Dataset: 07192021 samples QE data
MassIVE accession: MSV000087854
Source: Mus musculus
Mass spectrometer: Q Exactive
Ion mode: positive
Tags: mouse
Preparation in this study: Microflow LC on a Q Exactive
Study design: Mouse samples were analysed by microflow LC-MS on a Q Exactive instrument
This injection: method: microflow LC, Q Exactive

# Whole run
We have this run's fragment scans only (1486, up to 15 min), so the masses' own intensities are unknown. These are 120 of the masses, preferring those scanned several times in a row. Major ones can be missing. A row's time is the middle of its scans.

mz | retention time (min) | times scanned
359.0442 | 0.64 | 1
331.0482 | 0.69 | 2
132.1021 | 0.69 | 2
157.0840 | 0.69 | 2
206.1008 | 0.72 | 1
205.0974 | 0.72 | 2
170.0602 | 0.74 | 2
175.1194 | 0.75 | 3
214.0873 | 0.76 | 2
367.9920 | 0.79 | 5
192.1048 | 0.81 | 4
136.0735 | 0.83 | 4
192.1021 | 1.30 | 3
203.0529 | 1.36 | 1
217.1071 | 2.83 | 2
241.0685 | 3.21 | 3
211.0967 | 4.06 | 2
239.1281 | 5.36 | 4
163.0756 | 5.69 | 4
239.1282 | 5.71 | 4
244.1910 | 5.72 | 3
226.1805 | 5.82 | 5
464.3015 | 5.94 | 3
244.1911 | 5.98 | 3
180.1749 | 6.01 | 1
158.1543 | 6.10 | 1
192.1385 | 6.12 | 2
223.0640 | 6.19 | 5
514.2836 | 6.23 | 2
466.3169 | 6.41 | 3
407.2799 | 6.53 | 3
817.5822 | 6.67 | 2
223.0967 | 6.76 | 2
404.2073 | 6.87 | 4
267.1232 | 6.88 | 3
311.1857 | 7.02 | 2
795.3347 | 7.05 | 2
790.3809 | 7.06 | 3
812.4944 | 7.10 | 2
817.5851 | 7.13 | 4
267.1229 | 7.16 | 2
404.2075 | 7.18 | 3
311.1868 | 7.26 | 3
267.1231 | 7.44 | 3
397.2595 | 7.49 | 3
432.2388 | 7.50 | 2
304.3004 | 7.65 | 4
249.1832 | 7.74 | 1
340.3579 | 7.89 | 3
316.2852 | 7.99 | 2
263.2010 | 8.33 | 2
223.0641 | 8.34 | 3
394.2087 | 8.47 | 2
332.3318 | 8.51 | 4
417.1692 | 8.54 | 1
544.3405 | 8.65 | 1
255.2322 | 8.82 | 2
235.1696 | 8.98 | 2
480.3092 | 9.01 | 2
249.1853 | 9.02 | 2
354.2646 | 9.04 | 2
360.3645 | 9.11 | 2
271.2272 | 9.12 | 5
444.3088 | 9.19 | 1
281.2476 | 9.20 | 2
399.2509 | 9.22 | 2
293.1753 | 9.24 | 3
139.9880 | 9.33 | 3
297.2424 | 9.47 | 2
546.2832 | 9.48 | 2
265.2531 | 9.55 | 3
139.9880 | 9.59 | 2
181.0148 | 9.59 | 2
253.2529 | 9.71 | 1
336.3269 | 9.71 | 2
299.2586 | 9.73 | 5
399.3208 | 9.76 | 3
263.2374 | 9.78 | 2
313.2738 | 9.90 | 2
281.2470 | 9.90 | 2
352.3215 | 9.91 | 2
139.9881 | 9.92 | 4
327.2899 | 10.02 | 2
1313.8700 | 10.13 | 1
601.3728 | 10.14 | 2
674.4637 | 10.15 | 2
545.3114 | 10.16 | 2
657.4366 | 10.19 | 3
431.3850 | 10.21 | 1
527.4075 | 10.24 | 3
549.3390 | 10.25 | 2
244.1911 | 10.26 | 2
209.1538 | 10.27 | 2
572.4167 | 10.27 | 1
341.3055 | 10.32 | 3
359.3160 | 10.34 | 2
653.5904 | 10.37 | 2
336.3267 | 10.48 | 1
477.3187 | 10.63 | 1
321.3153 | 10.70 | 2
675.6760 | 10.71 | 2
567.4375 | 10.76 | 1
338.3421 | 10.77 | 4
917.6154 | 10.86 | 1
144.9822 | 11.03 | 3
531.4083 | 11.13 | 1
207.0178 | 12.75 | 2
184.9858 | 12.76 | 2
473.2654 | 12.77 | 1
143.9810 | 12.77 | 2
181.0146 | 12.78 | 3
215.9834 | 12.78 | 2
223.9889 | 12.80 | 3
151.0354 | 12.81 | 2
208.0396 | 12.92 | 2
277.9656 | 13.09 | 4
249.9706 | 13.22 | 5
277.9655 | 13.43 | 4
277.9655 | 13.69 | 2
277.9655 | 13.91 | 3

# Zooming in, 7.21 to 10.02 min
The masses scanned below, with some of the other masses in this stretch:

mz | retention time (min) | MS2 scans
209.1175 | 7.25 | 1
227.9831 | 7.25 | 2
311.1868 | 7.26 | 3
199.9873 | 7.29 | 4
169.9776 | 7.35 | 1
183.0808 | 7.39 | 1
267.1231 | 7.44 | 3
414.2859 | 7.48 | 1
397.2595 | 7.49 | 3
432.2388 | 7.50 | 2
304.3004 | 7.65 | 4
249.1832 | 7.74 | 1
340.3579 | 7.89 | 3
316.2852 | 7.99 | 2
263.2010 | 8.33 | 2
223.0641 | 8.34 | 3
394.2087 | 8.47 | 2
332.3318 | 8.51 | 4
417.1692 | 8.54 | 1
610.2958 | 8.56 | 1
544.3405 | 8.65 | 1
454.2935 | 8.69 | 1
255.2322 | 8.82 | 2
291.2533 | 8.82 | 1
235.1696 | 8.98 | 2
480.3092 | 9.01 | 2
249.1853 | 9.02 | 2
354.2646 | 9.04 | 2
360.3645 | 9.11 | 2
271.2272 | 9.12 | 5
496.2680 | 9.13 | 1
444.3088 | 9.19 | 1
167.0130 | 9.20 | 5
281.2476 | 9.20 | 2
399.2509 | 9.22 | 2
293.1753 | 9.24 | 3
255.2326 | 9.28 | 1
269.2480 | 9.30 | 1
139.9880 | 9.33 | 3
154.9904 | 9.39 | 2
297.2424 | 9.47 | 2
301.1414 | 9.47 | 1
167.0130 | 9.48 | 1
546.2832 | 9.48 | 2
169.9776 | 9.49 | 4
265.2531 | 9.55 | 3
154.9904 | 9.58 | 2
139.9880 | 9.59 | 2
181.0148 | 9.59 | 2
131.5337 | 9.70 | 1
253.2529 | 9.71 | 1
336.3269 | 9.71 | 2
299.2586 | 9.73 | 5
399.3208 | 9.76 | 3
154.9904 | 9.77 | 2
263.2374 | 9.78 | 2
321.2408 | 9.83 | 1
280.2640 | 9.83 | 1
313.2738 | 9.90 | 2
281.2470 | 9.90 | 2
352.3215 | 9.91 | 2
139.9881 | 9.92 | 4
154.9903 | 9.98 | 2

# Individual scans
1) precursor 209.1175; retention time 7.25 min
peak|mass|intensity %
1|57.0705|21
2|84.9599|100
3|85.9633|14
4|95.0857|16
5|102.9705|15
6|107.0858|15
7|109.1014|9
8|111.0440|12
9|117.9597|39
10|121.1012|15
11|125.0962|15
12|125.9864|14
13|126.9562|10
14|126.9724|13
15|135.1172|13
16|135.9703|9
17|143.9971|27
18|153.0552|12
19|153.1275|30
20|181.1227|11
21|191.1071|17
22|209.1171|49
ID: Ion formula probably C12H17O3+.

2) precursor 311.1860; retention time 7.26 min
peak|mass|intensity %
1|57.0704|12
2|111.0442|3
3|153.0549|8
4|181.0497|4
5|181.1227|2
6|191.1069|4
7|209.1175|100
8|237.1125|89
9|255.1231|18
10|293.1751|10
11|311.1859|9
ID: Ion C17H27O5+, likely [M+H]+ of C17H26O5; structure open. (p = 0.83).
Peak assignments: 57.0704 C4H9+; 153.0549 C8H9O3+; 181.0497 C9H9O4+; 191.1069 C12H15O2+; 209.1175 C12H17O3+; 237.1125 C13H17O4+ (loss of C4H10O); 255.1231 C13H19O5+ (loss of C4H8); 293.1751 C17H25O4+ (loss of H2O); 311.1859 C17H27O5+ (precursor)

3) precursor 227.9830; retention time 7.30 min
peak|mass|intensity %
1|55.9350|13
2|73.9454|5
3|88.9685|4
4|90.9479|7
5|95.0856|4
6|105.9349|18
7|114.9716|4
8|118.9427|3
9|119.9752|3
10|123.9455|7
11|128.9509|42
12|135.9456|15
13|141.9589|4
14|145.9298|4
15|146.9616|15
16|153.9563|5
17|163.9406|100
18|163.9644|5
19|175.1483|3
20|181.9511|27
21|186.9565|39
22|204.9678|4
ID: Reads as inorganic or metal-containing ion. (p = 0.80)

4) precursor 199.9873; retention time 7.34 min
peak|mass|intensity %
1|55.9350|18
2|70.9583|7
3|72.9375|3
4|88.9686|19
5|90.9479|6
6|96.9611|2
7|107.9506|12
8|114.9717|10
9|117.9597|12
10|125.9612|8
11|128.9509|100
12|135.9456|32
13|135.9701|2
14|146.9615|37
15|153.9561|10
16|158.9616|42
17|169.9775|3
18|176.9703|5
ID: Reads as inorganic or metal-containing ion. (p = 0.80)

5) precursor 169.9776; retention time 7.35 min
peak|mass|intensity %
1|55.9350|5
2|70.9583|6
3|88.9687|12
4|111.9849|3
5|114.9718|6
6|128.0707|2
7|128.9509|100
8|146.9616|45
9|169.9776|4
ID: Reads as inorganic or metal-containing ion. (p = 0.80)

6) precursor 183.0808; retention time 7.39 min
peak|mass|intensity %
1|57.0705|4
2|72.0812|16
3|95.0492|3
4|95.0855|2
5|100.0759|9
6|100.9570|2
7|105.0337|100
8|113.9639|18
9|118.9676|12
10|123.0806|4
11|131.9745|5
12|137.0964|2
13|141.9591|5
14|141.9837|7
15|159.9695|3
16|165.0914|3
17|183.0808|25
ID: [M+H]+ of C13H10O, probably Benzophenone, O=C(c1ccccc1)c1ccccc1. (p = 0.88). Class: Benzene and substituted derivatives. This scan alone may not settle the call.
Peak assignments: 105.0337 C7H5O+ benzoyl; 183.0808 C13H11O+ (precursor)
Ranked candidates for C13H10O [M+H]+: Benzophenone, O=C(c1ccccc1)c1ccccc1 (88%); something else (12%)

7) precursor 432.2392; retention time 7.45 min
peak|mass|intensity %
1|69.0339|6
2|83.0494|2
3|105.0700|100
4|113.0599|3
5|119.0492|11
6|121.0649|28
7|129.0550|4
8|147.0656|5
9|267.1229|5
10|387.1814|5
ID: Ion formula probably C24H34NO6+. (p = 0.85).
Peak assignments: 69.0339 C4H5O+; 105.0700 C8H9+; 119.0492 C8H7O+; 121.0649 C8H9O+; 147.0656 C6H11O4+; 267.1229 C14H19O5+; 387.1814 C22H27O6+ (loss of C2H7N)

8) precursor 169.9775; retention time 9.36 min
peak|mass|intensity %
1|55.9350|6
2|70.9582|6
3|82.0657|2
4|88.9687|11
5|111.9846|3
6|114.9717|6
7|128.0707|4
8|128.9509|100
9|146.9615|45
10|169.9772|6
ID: Reads as inorganic or metal-containing ion. (p = 0.80)

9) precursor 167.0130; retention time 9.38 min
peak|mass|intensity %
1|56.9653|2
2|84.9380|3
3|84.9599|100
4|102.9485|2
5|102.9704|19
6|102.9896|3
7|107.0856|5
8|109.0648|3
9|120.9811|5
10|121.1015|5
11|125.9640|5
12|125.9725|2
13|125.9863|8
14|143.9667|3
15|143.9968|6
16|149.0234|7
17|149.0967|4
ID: Reads as inorganic or metal-containing ion. (p = 0.80)

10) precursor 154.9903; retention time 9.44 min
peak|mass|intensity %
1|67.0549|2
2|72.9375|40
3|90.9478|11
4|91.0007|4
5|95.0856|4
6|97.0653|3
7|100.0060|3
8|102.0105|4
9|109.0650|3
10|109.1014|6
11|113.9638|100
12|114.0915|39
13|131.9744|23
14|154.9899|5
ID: Likely iron adduct ion: FeC4H7N2O+. (p = 0.96)

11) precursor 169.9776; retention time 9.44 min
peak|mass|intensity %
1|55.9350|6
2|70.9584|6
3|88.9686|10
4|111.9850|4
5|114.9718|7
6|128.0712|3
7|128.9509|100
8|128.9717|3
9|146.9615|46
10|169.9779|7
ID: Reads as inorganic or metal-containing ion. (p = 0.80)

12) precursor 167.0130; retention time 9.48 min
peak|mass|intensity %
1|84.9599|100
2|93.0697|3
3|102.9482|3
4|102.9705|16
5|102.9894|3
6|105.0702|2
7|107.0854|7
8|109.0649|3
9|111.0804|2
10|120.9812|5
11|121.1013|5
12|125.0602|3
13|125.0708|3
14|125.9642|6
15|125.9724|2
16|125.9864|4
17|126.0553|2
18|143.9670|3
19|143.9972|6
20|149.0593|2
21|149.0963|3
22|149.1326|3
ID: Likely calcium adduct ion: CaC5H7N2O2+. (p = 0.54)

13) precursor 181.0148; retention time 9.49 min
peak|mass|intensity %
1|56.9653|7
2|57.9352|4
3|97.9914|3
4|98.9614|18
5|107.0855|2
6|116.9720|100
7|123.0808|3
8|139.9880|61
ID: Reads as inorganic or metal-containing ion. (p = 0.80)

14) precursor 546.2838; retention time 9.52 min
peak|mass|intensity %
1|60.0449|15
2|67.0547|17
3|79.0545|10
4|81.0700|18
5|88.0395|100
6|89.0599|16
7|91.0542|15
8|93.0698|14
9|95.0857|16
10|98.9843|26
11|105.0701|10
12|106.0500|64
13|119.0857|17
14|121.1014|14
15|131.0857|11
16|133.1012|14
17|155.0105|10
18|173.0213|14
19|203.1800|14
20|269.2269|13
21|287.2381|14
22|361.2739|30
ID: A weak lead: LPS 20:4, C26H44NO9P, [M+H]+. (p = 0.58).
Peak assignments: 60.0449 C2H6NO+; 67.0547 C5H7+; 79.0545 C6H7+; 81.0700 C6H9+; 88.0395 C3H6NO2+; 89.0599 C4H9O2+; 91.0542 C7H7+; 93.0698 C7H9+; 95.0857 C7H11+; 98.9843 H4O4P+; 105.0701 C8H9+; 106.0500 C3H8NO3+; 119.0857 C9H11+; 121.1014 C9H13+; 131.0857 C10H11+; 133.1012 C10H13+; 155.0105 C3H8O5P+; 173.0213 C3H10O6P+; 203.1800 C15H23+; 269.2269 C20H29+; 287.2381 C20H31O+; 361.2739 C23H37O3+

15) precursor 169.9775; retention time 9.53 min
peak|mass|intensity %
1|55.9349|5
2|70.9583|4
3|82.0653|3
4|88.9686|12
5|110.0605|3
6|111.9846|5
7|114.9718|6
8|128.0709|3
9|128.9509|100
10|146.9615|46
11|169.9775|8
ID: Reads as inorganic or metal-containing ion. (p = 0.80)

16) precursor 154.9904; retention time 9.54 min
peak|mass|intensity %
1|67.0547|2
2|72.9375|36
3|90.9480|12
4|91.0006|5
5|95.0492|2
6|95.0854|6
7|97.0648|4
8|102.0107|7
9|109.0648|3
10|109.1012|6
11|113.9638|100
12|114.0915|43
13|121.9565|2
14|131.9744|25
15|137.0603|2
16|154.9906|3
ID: Likely iron adduct ion: FeC4H7N2O+. (p = 0.96)

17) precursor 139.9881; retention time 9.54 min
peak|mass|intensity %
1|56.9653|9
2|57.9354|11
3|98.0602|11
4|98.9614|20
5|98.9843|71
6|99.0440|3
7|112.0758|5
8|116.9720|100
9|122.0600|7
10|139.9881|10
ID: Reads as inorganic or metal-containing ion. (p = 0.80)

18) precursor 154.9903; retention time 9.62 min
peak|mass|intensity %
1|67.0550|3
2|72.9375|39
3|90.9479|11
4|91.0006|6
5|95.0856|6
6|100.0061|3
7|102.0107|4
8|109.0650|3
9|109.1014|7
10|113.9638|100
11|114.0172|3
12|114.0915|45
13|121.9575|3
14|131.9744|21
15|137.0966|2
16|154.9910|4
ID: Likely iron adduct ion: FeC4H7N2O+. (p = 0.96)

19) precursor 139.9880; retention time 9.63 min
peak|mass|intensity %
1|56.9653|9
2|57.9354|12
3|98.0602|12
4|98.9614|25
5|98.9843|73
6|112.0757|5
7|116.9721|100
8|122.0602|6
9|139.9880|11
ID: Reads as inorganic or metal-containing ion. (p = 0.80)

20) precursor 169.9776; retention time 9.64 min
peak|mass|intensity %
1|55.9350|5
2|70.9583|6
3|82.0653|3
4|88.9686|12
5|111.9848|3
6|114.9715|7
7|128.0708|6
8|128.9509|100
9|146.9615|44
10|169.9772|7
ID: Reads as inorganic or metal-containing ion. (p = 0.80)

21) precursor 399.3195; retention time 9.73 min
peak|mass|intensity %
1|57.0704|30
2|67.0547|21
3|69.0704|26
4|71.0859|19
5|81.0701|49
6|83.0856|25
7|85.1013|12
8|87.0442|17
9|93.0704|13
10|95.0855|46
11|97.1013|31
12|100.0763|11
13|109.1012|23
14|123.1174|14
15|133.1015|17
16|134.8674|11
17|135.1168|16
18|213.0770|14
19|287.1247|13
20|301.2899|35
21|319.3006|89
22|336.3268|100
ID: Fragments with one fitting formula: 135.1168 C10H15+, 133.1015 C10H13+, 123.1174 C9H15+, 109.1012 C8H13+, 100.0763 C5H10NO+, 97.1013 C7H13+, 95.0855 C7H11+, 93.0704 C7H9+, 87.0442 C4H7O2+, 85.1013 C6H13+, 83.0856 C6H11+, 81.0701 C6H9+, 71.0859 C5H11+, 69.0704 C5H9+, 67.0547 C5H7+, 57.0704 C4H9+.

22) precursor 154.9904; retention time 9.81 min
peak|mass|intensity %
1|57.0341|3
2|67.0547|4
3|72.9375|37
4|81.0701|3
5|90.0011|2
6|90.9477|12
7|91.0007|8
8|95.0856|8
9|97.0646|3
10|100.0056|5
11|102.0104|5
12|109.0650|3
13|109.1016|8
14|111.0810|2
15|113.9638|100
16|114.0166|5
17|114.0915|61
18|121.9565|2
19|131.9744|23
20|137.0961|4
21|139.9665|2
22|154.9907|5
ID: Likely iron adduct ion: FeC4H7N2O+. (p = 0.96)

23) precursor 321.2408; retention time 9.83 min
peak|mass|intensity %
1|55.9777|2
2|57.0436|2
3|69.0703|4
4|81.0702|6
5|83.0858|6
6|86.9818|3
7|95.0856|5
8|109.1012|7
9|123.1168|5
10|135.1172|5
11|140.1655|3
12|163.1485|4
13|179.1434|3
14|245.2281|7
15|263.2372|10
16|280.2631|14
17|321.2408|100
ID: Ion C18H34NaO3+, likely [M+Na]+ of C18H34O3; structure open. Another ion of the same compound would help confirm this. (p = 0.76).
Peak assignments: 69.0703 C5H9+; 81.0702 C6H9+; 83.0858 C6H11+; 95.0856 C7H11+; 109.1012 C8H13+; 123.1168 C9H15+; 135.1172 C10H15+; 163.1485 C12H19+; 179.1434 C12H19O+; 263.2372 C18H31O+; 321.2408 C18H34NaO3+ (precursor)

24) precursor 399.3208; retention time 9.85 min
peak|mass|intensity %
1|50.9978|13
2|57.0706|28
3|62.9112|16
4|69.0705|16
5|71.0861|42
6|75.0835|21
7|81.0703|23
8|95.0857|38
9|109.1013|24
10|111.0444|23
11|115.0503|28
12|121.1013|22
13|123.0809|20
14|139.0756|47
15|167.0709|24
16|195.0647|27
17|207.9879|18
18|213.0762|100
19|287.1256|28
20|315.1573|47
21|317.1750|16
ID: Fragments with one fitting formula: 167.0709 C9H11O3+, 139.0756 C8H11O2+, 123.0809 C8H11O+, 121.1013 C9H13+, 115.0503 C4H7N2O2+, 111.0444 C6H7O2+, 109.1013 C8H13+, 95.0857 C7H11+, 81.0703 C6H9+, 71.0861 C5H11+.

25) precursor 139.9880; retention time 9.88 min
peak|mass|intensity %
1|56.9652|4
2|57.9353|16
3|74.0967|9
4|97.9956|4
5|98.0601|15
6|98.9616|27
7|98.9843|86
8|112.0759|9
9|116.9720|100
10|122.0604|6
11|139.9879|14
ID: Reads as inorganic or metal-containing ion. (p = 0.80)

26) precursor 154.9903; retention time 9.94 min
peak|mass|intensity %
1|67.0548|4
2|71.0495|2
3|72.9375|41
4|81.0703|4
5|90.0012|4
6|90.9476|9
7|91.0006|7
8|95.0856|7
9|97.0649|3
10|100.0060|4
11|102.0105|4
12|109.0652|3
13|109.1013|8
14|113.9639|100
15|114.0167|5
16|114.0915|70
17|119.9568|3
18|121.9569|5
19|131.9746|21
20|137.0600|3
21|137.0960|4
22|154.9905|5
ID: Likely iron adduct ion: FeC4H7N2O+. (p = 0.96)

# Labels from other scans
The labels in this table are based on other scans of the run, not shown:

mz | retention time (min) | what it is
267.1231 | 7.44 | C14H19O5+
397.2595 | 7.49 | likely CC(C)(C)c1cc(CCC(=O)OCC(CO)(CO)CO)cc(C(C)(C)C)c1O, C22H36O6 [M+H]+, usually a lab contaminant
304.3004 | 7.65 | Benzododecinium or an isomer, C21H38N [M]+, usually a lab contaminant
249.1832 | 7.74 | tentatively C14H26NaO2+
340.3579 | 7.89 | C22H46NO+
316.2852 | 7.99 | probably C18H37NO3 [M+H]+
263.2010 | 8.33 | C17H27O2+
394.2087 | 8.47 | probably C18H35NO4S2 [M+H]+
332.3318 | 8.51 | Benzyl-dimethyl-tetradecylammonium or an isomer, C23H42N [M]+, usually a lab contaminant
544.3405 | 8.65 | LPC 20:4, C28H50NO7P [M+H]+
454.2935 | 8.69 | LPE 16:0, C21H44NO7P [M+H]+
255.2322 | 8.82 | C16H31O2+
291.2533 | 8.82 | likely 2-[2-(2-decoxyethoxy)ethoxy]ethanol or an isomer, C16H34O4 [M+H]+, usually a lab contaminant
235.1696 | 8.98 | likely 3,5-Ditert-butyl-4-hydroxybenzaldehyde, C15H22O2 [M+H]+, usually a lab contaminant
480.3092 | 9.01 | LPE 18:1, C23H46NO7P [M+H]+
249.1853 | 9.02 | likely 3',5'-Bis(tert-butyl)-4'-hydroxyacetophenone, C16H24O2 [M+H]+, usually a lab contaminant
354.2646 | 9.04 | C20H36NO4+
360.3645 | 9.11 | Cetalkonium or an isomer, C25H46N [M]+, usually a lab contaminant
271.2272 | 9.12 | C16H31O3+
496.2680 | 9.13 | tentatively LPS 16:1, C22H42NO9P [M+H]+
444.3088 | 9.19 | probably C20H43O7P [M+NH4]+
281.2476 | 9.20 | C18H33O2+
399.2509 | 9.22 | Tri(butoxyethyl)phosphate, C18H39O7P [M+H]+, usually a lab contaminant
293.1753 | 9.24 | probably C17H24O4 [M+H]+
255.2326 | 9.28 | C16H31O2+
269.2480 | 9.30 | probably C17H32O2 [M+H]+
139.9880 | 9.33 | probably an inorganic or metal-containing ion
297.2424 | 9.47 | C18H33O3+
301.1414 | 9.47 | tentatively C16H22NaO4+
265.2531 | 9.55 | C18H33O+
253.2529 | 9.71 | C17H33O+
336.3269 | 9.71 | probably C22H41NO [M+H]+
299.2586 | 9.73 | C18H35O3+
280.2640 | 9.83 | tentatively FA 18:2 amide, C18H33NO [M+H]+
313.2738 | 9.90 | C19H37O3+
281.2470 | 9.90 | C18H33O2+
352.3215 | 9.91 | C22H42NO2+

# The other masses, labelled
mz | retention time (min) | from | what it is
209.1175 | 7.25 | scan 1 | tentatively C12H17O3+
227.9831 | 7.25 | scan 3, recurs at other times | probably an inorganic or metal-containing ion (perhaps background, or a peak's tail)
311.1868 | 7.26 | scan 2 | probably C17H26O5 [M+H]+
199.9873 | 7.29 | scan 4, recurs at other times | probably an inorganic or metal-containing ion (perhaps background, or a peak's tail)
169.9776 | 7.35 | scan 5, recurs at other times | probably an inorganic or metal-containing ion (perhaps background, or a peak's tail)
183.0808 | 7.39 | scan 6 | likely Benzophenone, C13H10O [M+H]+, usually a lab contaminant
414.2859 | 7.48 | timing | probably [M+NH4]+ of the molecule that gives 397.2595 (C22H36O6), usually a lab contaminant
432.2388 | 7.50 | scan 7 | tentatively C24H34NO6+
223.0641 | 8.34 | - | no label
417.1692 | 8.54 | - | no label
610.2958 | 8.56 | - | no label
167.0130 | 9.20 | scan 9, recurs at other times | probably an inorganic or metal-containing ion (perhaps background, or a peak's tail)
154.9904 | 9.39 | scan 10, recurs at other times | probably an iron adduct ion (perhaps background, or a peak's tail)
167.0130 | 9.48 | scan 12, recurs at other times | probably a calcium adduct ion (perhaps background, or a peak's tail)
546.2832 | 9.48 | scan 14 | tentatively LPS 20:4, C26H44NO9P [M+H]+
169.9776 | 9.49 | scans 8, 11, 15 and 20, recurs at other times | probably an inorganic or metal-containing ion (perhaps background, or a peak's tail)
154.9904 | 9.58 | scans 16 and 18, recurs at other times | probably an iron adduct ion (perhaps background, or a peak's tail)
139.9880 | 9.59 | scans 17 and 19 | probably an inorganic or metal-containing ion
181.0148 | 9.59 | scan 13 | probably an inorganic or metal-containing ion
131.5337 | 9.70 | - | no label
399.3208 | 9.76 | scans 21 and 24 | no label
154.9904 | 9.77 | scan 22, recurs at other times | probably an iron adduct ion (perhaps background, or a peak's tail)
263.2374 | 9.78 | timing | probably [M+H-NH3]+ of the molecule that gives 280.2640 (tentatively FA 18:2 amide)
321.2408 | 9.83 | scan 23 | probably C18H34O3 [M+Na]+
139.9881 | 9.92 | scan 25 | probably an inorganic or metal-containing ion
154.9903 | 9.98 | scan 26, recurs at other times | probably an iron adduct ion (perhaps background, or a peak's tail)

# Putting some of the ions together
- At 7.49 min, 2 masses probably come from one molecule, likely CC(C)(C)c1cc(CCC(=O)OCC(CO)(CO)CO)cc(C(C)(C)C)c1O (C22H36O6), usually a lab contaminant: 397.2595 [M+H]+ and 414.2859 [M+NH4]+.
- At 9.83 min, 2 masses probably come from one molecule, tentatively FA 18:2 amide (C18H33NO): 280.2640 [M+H]+ and 263.2374 [M+H-NH3]+.